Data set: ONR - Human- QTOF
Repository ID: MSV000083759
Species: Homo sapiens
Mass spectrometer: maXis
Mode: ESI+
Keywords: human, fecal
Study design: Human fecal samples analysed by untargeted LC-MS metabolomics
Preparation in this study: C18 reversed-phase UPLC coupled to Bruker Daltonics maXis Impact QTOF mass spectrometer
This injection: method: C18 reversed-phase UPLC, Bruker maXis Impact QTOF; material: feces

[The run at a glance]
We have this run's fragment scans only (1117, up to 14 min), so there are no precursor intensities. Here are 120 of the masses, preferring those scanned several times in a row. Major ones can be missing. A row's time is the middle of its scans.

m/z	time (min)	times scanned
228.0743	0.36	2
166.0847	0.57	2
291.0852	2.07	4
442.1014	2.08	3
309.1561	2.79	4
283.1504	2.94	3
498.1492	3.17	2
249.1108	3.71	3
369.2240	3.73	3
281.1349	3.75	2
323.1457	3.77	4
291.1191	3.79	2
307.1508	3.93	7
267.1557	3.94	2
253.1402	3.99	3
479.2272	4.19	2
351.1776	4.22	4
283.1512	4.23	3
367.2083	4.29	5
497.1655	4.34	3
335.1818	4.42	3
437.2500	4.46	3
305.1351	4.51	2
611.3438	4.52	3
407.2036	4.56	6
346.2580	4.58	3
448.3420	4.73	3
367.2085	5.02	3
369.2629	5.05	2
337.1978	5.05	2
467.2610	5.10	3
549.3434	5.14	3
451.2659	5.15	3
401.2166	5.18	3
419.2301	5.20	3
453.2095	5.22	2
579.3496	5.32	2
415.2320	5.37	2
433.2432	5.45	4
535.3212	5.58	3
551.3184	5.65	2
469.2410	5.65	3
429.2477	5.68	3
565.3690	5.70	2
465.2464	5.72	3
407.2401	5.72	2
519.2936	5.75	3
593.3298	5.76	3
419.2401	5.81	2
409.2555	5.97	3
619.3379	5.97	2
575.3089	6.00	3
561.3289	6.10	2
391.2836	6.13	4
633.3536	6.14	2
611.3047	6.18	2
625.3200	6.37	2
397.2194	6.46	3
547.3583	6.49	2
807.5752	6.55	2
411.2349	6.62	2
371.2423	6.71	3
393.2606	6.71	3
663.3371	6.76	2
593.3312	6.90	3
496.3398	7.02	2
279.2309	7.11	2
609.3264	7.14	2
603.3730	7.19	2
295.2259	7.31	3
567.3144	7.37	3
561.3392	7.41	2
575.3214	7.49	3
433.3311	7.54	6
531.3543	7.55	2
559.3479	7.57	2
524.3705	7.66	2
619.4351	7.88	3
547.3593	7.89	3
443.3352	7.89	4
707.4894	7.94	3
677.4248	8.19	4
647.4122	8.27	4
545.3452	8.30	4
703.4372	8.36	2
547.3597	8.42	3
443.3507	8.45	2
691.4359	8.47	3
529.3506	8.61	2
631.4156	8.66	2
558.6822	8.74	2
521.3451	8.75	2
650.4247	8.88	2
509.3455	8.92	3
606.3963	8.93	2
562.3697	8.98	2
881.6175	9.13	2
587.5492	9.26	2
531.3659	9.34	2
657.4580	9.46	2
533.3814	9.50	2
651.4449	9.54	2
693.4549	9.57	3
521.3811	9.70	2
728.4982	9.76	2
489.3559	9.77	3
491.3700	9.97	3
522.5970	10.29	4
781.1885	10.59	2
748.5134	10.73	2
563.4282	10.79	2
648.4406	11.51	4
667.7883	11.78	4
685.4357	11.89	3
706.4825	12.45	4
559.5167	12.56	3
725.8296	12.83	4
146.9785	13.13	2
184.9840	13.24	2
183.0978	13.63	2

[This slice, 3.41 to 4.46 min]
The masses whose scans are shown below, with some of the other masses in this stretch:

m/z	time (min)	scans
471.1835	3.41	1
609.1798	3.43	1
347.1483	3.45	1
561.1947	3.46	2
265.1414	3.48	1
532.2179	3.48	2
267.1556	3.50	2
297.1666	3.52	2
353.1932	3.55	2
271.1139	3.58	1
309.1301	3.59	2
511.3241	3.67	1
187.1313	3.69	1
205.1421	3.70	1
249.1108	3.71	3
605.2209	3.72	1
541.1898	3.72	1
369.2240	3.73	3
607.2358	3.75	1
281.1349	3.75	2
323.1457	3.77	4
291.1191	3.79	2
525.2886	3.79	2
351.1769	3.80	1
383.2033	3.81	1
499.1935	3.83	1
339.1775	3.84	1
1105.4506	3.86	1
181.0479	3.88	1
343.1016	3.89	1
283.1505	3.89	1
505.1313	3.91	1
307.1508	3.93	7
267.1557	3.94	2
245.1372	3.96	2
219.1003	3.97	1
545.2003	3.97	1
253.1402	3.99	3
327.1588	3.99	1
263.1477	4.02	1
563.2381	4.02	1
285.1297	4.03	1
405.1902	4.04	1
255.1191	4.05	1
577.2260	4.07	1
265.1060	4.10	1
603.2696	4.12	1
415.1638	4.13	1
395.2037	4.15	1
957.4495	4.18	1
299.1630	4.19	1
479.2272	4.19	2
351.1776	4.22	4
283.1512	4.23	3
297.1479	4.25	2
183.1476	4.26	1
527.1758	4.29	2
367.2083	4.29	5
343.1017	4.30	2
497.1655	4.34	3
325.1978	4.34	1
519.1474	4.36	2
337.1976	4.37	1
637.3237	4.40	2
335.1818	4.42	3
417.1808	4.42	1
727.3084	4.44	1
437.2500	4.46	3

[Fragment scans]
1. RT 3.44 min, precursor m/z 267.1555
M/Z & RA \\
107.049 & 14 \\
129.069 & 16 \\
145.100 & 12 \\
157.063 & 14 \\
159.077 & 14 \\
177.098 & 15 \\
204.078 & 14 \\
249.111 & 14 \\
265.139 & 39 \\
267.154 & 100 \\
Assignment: No formula scored well. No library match.

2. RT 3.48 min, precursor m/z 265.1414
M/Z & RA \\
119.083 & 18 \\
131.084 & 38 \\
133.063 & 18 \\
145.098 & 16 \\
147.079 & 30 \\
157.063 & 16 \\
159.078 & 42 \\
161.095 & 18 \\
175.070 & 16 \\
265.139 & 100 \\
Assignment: Best ion formula, uncertain: C15H21O4+.
Fragment ions: 131.084 C10H11+ (C5H10O4 lost); 133.063 C9H9O+ (C6H12O3 lost); 147.079 C10H11O+ (C5H10O3 lost); 161.095 C11H13O+ (C4H8O3 lost); 265.139 C15H21O4+ precursor

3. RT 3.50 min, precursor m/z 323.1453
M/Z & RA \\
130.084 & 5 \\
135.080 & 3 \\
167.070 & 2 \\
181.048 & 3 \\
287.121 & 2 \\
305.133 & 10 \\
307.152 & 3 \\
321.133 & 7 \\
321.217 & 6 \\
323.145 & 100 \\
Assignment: Neutral losses: H2O to 305.133, 2 H2O to 287.121. No formula scored well. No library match.

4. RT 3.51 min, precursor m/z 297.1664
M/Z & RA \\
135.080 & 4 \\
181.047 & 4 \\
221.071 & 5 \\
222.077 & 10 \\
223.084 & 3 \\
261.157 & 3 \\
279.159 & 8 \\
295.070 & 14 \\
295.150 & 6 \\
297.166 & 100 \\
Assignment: No formula scored well. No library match.

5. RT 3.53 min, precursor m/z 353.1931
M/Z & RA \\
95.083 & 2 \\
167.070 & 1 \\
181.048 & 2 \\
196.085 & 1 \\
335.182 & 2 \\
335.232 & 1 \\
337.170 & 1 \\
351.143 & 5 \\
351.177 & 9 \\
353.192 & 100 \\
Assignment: No formula scored well. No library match.

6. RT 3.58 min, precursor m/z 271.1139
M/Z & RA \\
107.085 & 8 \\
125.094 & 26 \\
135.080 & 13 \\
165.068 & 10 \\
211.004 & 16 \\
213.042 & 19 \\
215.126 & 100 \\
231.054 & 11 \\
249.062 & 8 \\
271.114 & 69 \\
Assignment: Small ions: 135.080 C9H11O+, 107.085 C8H11+. No formula scored well. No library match.

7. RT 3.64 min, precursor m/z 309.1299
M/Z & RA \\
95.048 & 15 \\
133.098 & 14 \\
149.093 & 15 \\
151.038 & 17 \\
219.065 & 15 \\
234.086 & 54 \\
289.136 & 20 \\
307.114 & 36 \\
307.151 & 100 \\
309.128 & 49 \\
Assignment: Best ion formula, uncertain: C14H22NaO6+.

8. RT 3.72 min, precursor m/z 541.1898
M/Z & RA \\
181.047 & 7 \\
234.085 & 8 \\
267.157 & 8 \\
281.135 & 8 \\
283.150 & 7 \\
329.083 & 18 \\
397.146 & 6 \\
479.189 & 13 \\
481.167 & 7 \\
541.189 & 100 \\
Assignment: Neutral losses: C2H4O2 to 481.167. No formula scored well. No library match.

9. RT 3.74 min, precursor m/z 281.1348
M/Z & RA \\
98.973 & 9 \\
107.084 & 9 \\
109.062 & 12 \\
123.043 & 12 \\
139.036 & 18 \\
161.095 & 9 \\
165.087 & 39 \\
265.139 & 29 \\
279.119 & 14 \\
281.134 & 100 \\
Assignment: Small ions: 107.084 C8H11+. No formula scored well. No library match.

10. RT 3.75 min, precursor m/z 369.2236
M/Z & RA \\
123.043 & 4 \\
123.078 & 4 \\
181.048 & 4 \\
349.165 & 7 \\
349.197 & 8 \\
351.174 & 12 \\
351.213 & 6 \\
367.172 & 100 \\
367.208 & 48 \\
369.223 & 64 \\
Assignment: Best ion formula, uncertain: C18H34NaO6+. This scan alone may not settle the call.

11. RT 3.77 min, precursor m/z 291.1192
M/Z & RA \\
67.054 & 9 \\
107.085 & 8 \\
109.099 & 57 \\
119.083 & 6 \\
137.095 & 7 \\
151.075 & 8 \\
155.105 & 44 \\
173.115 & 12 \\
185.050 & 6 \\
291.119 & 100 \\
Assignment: Best ion formula, uncertain: C14H20NaO5+.
Fragment ions: 67.054 C5H7+; 107.085 C8H11+ (C6H9NaO5 lost); 109.099 C8H13+ (C6H7NaO5 lost); 137.095 C9H13O+ (C5H7NaO4 lost); 151.075 C9H11O2+ (C5H9NaO3 lost); 155.105 C9H15O2+ (C5H5NaO3 lost); 173.115 C9H17O3+ (C5H3NaO2 lost); 291.119 C14H20NaO5+ precursor

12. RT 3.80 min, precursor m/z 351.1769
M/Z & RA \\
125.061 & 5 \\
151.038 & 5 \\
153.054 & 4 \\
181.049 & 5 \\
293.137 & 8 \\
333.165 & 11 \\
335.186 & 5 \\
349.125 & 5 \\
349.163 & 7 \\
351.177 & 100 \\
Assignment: Neutral losses: H2O to 333.165. Small ions: 153.054 C8H9O3+. No formula scored well. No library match.

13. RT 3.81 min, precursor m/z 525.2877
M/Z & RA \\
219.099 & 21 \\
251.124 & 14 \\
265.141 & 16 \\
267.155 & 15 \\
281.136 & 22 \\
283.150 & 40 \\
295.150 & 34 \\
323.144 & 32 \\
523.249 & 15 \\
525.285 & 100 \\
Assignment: Best ion formula, uncertain: C22H46NaO12+. This ion alone may not settle the call.

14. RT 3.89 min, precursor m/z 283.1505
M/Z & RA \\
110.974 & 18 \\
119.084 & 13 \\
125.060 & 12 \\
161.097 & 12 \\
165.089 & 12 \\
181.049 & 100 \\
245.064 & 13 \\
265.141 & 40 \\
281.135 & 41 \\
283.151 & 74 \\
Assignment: Small ions: 119.084 C9H11+. No formula scored well. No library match.

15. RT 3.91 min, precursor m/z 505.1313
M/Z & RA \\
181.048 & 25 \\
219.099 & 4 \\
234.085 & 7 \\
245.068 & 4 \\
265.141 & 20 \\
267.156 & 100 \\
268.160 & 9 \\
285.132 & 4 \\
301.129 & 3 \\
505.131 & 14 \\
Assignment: Ion C22H26NaO12+, likely [M+Na]+ of C22H26O12; structure open. Class: Tannins. This scan alone may not settle the call.
Ranked candidates for C22H26O12 [M+Na]+: COc1cc(OC2OC(COC(=O)c3cc(OC)c(O)c(OC)c3)C(O)C(O)C2O)ccc1O (22%); 4-Hydroxy-2-methoxyphenol 1-O-(6-O-syringoyl)glucoside, COc1cc(O)ccc1OC1OC(COC(=O)c2cc(OC)c(O)c(OC)c2)C(O)C(O)C1O (20%); something else (58%)
Fragment ions: 181.048 C9H9O4+; 219.099 C13H15O3+; 265.141 C15H21O4+; 505.131 C22H26NaO12+ precursor

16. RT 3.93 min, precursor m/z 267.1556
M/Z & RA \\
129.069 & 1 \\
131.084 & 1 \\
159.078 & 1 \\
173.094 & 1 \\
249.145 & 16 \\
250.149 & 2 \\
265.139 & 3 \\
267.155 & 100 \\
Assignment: Tentatively Brassylic acid, O=C(O)CCCCCCCCCCCC(=O)O or a related isomer (C13H24O4, [M+Na]+).
Ranked candidates for C13H24O4 [M+Na]+: Brassylic acid, O=C(O)CCCCCCCCCCCC(=O)O (40%); 7-Megastigmene-3,5,6,9-tetraol, CC(O)C=CC1(O)C(C)(C)CC(O)CC1(C)O (3%); something else (57%)
Fragment ions: 129.069 C10H9+; 131.084 C10H11+; 249.145 C13H22NaO3+ (H2O lost); 267.155 C13H24NaO4+ precursor

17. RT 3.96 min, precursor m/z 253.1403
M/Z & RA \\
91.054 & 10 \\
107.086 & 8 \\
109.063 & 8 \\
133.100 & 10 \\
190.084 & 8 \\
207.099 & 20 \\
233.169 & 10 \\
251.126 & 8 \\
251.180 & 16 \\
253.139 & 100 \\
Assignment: Small ions: 133.100 C10H13+. No formula scored well. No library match.

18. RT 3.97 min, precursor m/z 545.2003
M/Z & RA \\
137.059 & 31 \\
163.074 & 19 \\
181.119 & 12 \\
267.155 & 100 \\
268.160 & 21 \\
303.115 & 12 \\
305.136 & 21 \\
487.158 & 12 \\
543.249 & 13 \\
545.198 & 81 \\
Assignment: Small ions: 137.059 C8H9O2+. No formula scored well. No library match.

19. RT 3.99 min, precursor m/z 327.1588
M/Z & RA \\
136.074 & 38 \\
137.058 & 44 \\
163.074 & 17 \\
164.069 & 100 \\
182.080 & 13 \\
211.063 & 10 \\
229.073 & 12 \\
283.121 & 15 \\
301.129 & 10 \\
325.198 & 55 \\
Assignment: Ion formula C20H23O4+; adduct and structure open. Much of the strong signal is not assigned to this ion.

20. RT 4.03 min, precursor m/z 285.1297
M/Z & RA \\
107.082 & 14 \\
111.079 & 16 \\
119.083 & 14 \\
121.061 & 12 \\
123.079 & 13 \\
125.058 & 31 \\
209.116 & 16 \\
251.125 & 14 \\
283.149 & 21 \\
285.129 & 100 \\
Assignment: Probably MG 9:1;O2, C12H22O6, as [M+Na]+. This ion alone may not settle the call.
Fragment ions: 111.079 C7H11O+ (C5H11NaO5 lost); 119.083 C9H11+; 121.061 C6H10NaO+ (C6H12O5 lost); 123.079 C8H11O+; 125.058 C7H9O2+; 209.116 C12H17O3+; 285.129 C12H22NaO6+ precursor

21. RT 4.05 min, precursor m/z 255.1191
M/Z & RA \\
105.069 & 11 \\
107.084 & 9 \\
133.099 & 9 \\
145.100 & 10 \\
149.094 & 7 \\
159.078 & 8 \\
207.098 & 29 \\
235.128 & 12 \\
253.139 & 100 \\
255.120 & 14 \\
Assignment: Small ions: 145.100 C11H13+, 133.099 C10H13+, 105.069 C8H9+. No formula scored well. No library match.

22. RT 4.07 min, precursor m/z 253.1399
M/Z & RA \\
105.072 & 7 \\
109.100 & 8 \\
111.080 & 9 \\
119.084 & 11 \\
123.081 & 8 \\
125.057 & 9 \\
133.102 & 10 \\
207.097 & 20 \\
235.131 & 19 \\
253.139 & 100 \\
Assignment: Best ion formula, uncertain: C12H22NaO4+. This scan alone may not settle the call.

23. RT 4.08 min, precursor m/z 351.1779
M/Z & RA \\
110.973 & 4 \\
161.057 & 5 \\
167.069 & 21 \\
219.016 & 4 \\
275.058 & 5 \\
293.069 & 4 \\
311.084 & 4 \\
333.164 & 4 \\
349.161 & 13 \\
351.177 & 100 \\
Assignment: Neutral losses: H2O to 333.164. No formula scored well. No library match.

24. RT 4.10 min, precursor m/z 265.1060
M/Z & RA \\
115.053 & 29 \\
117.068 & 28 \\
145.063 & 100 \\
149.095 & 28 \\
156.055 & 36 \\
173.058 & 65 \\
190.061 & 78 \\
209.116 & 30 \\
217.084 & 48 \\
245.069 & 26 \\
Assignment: Ion C14H17O5+, likely [M+H]+ of C14H16O5; structure open.
Ranked candidates for C14H16O5 [M+H]+: COC(=O)C=CC=Cc1cc(OC)c(O)c(OC)c1 (46%); [2,6-dimethoxy-4-[(E)-3-oxobut-1-enyl]phenyl] acetate, COc1cc(C=CC(C)=O)cc(OC)c1OC(C)=O (6%); something else (48%)
Fragment ions: 115.053 C9H7+ (C5H10O5 lost); 117.068 C9H9+ (C5H8O5 lost); 145.063 C10H9O+ (C4H8O4 lost); 149.095 C10H13O+ (C4H4O4 lost); 156.055 C11H8O+•; 173.058 C11H9O2+ (C3H8O3 lost); 190.061 C11H10O3+•; 209.116 C12H17O3+ (C2O2 lost); 217.084 C13H13O3+ (CH4O2 lost)

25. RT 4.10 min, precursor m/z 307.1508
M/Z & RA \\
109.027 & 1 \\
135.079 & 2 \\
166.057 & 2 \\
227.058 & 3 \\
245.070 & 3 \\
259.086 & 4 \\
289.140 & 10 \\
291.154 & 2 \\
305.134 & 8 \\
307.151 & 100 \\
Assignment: Best ion formula, uncertain: C15H24NaO5+. This scan alone may not settle the call.

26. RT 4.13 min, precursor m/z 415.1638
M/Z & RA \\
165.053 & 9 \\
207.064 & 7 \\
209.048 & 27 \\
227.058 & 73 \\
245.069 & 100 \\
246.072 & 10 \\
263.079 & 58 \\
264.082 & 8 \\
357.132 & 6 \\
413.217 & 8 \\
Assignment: Likely metal adduct ion. This scan alone may not settle the call.

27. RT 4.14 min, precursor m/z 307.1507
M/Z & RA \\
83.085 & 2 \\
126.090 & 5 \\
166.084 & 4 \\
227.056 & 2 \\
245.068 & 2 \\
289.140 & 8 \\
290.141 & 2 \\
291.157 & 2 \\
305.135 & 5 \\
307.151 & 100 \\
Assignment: Best ion formula, uncertain: C15H24NaO5+. This scan alone may not settle the call.

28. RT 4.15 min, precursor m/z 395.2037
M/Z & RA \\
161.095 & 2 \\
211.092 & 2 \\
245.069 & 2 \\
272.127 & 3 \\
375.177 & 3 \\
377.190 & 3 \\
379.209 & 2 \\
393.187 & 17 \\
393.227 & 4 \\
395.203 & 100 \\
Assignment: Neutral losses: H2O to 377.190. No formula scored well. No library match.

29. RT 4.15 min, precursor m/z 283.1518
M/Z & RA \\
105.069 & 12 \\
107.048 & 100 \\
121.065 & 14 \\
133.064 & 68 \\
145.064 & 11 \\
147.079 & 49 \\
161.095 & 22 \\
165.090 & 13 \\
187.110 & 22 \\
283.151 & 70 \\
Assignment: Tentative formulas, best first: C15H23O5+, score 0.51. If right, neutral C15H22O5, [M+H]+. Assuming C15H23O5+: assigned ions: 187.110 C13H15O+, 161.095 C11H13O+, 147.079 C10H11O+, 145.064 C10H9O+, 133.064 C9H9O+, 107.048 C7H7O+, 105.069 C8H9+. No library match. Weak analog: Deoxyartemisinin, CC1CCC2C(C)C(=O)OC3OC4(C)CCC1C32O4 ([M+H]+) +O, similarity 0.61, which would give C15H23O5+.

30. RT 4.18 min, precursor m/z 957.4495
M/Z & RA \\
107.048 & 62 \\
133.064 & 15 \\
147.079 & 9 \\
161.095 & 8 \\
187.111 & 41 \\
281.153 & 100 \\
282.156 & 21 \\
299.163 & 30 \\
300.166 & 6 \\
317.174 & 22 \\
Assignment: Best ion formula, uncertain: C50H69O18+. This ion alone may not settle the call.

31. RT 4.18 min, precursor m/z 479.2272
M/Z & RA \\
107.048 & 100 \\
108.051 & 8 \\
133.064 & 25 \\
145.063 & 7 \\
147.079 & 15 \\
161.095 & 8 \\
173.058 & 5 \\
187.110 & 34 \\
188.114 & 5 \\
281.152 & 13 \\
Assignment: Tentatively OCC1OC(OC(CCc2ccc(O)cc2)CC(O)CCc2ccc(O)cc2)C(O)C(O)C1O or a related isomer (C25H34O9, [M+H]+).
Fragment ions: 107.048 C7H7O+; 133.064 C9H9O+; 145.063 C10H9O+; 147.079 C10H11O+; 161.095 C11H13O+; 173.058 C11H9O2+; 187.110 C13H15O+; 281.152 C19H21O2+ (C6H14O7 lost)

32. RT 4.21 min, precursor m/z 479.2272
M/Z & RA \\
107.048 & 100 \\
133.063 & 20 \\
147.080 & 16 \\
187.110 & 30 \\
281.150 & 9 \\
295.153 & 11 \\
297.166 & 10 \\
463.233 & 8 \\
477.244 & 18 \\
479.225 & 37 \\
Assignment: Tentatively OCC1OC(OC(CCc2ccc(O)cc2)CC(O)CCc2ccc(O)cc2)C(O)C(O)C1O or a related isomer (C25H34O9, [M+H]+).
Ranked candidates for C25H34O9 [M+H]+: OCC1OC(OC(CCc2ccc(O)cc2)CC(O)CCc2ccc(O)cc2)C(O)C(O)C1O (18%); something else (82%)
Fragment ions: 107.048 C7H7O+; 133.063 C9H9O+; 147.080 C10H11O+; 187.110 C13H15O+; 281.150 C19H21O2+ (C6H14O7 lost); 295.153 C16H23O5+ (C9H12O4 lost); 297.166 C16H25O5+ (C9H10O4 lost); 479.225 C25H35O9+ precursor

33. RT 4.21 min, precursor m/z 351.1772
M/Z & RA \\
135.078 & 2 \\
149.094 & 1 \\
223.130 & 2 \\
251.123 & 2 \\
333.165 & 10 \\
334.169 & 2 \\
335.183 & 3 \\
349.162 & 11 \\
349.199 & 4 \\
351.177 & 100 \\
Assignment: Neutral losses: H2O to 333.165. No formula scored well. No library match.

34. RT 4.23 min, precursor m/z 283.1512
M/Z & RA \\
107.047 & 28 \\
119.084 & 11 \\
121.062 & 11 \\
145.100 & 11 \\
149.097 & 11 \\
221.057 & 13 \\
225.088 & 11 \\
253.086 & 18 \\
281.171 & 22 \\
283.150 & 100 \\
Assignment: Small ions: 145.100 C11H13+, 119.084 C9H11+. No formula scored well. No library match.

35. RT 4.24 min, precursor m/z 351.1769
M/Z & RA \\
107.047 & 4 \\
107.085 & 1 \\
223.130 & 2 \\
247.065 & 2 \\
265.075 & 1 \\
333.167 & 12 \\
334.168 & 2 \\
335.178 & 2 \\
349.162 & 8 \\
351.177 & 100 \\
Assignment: Small ions: 107.085 C8H11+. No formula scored well. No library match.

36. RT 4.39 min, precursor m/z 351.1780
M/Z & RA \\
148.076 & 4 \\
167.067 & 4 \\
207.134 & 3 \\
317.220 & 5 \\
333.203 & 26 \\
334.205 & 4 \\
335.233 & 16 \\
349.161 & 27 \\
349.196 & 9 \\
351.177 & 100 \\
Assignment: No formula scored well. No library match.

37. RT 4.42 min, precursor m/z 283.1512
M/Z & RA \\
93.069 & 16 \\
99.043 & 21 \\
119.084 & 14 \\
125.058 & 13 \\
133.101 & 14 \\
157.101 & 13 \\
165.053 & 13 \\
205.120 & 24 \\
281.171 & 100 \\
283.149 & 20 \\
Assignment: Small ions: 119.084 C9H11+, 99.043 C5H7O2+, 93.069 C7H9+. No formula scored well. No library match.

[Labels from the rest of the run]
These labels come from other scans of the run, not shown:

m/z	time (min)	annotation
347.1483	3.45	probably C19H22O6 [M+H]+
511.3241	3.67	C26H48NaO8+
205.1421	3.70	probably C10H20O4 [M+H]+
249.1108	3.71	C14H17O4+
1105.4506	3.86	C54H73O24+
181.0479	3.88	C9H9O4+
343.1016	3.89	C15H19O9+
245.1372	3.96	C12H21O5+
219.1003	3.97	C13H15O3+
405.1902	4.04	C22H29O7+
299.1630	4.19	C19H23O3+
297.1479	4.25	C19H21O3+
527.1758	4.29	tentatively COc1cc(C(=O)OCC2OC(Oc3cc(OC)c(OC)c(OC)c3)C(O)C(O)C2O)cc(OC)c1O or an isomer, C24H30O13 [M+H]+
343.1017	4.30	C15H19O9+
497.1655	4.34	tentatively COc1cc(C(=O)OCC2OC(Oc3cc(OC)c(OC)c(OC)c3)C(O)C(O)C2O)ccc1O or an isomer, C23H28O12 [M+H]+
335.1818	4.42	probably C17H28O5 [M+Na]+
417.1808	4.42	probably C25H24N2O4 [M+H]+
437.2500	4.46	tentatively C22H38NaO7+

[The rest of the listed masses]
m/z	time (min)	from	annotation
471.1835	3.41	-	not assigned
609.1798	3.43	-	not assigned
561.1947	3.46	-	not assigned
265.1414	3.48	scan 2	tentatively C15H21O4+
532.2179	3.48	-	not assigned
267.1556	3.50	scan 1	not assigned
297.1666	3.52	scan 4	not assigned
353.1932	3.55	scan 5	not assigned
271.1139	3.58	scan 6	not assigned
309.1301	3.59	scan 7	tentatively C14H22NaO6+
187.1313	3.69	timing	probably [M+H-H2O]+ of the molecule that gives 205.1421 (C10H20O4)
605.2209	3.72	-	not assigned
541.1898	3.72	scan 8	not assigned
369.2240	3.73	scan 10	tentatively C18H34NaO6+
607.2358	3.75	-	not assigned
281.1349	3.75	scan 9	not assigned
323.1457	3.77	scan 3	not assigned
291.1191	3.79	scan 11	tentatively C14H20NaO5+
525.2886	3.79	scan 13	tentatively C22H46NaO12+
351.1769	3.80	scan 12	not assigned
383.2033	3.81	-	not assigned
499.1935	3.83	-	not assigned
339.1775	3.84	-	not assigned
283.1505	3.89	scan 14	not assigned
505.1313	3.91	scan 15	probably C22H26O12 [M+Na]+
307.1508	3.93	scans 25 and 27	tentatively C15H24NaO5+
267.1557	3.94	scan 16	tentatively Brassylic acid or an isomer, C13H24O4 [M+Na]+, usually a lab contaminant
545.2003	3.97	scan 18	not assigned
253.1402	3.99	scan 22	tentatively C12H22NaO4+
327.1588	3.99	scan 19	probably C20H23O4+ (the spectrum may be mixed)
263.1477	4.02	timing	probably [M+H]+ of the molecule that gives 285.1297 (likely MG 9:1;O2)
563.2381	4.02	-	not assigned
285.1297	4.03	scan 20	likely MG 9:1;O2, C12H22O6 [M+Na]+
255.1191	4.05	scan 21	not assigned
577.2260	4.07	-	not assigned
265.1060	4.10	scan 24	probably C14H16O5 [M+H]+
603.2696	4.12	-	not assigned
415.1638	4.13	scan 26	probably a metal adduct ion
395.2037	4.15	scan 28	not assigned
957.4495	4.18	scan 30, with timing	probably [2M+H]+ of the molecule that gives 479.2272 (C25H34O9)
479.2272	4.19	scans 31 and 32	tentatively OCC1OC(OC(CCc2ccc(O)cc2)CC(O)CCc2ccc(O)cc2)C(O)C(O)C1O or an isomer, C25H34O9 [M+H]+
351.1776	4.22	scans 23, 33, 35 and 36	not assigned
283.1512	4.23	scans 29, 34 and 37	not assigned
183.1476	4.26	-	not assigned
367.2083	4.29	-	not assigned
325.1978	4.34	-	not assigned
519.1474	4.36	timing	probably [M+Na]+ of the molecule that gives 497.1655 (C23H28O12)
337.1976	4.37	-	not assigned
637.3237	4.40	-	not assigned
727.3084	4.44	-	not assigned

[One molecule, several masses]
- At 3.70 min, 2 masses probably come from one molecule, C10H20O4: 205.1421 [M+H]+ and 187.1313 [M+H-H2O]+.
- At 4.03 min, 2 masses probably come from one molecule, likely MG 9:1;O2 (C12H22O6): 285.1297 [M+Na]+ and 263.1477 [M+H]+.
- At 4.19 min, 2 masses probably come from one molecule, tentatively OCC1OC(OC(CCc2ccc(O)cc2)CC(O)CCc2ccc(O)cc2)C(O)C(O)C1O or an isomer (C25H34O9): 479.2272 [M+H]+ and 957.4495 [2M+H]+.
- At 4.34 min, 2 masses probably come from one molecule, tentatively COc1cc(C(=O)OCC2OC(Oc3cc(OC)c(OC)c(OC)c3)C(O)C(O)C2O)ccc1O or an isomer (C23H28O12): 497.1655 [M+H]+ and 519.1474 [M+Na]+.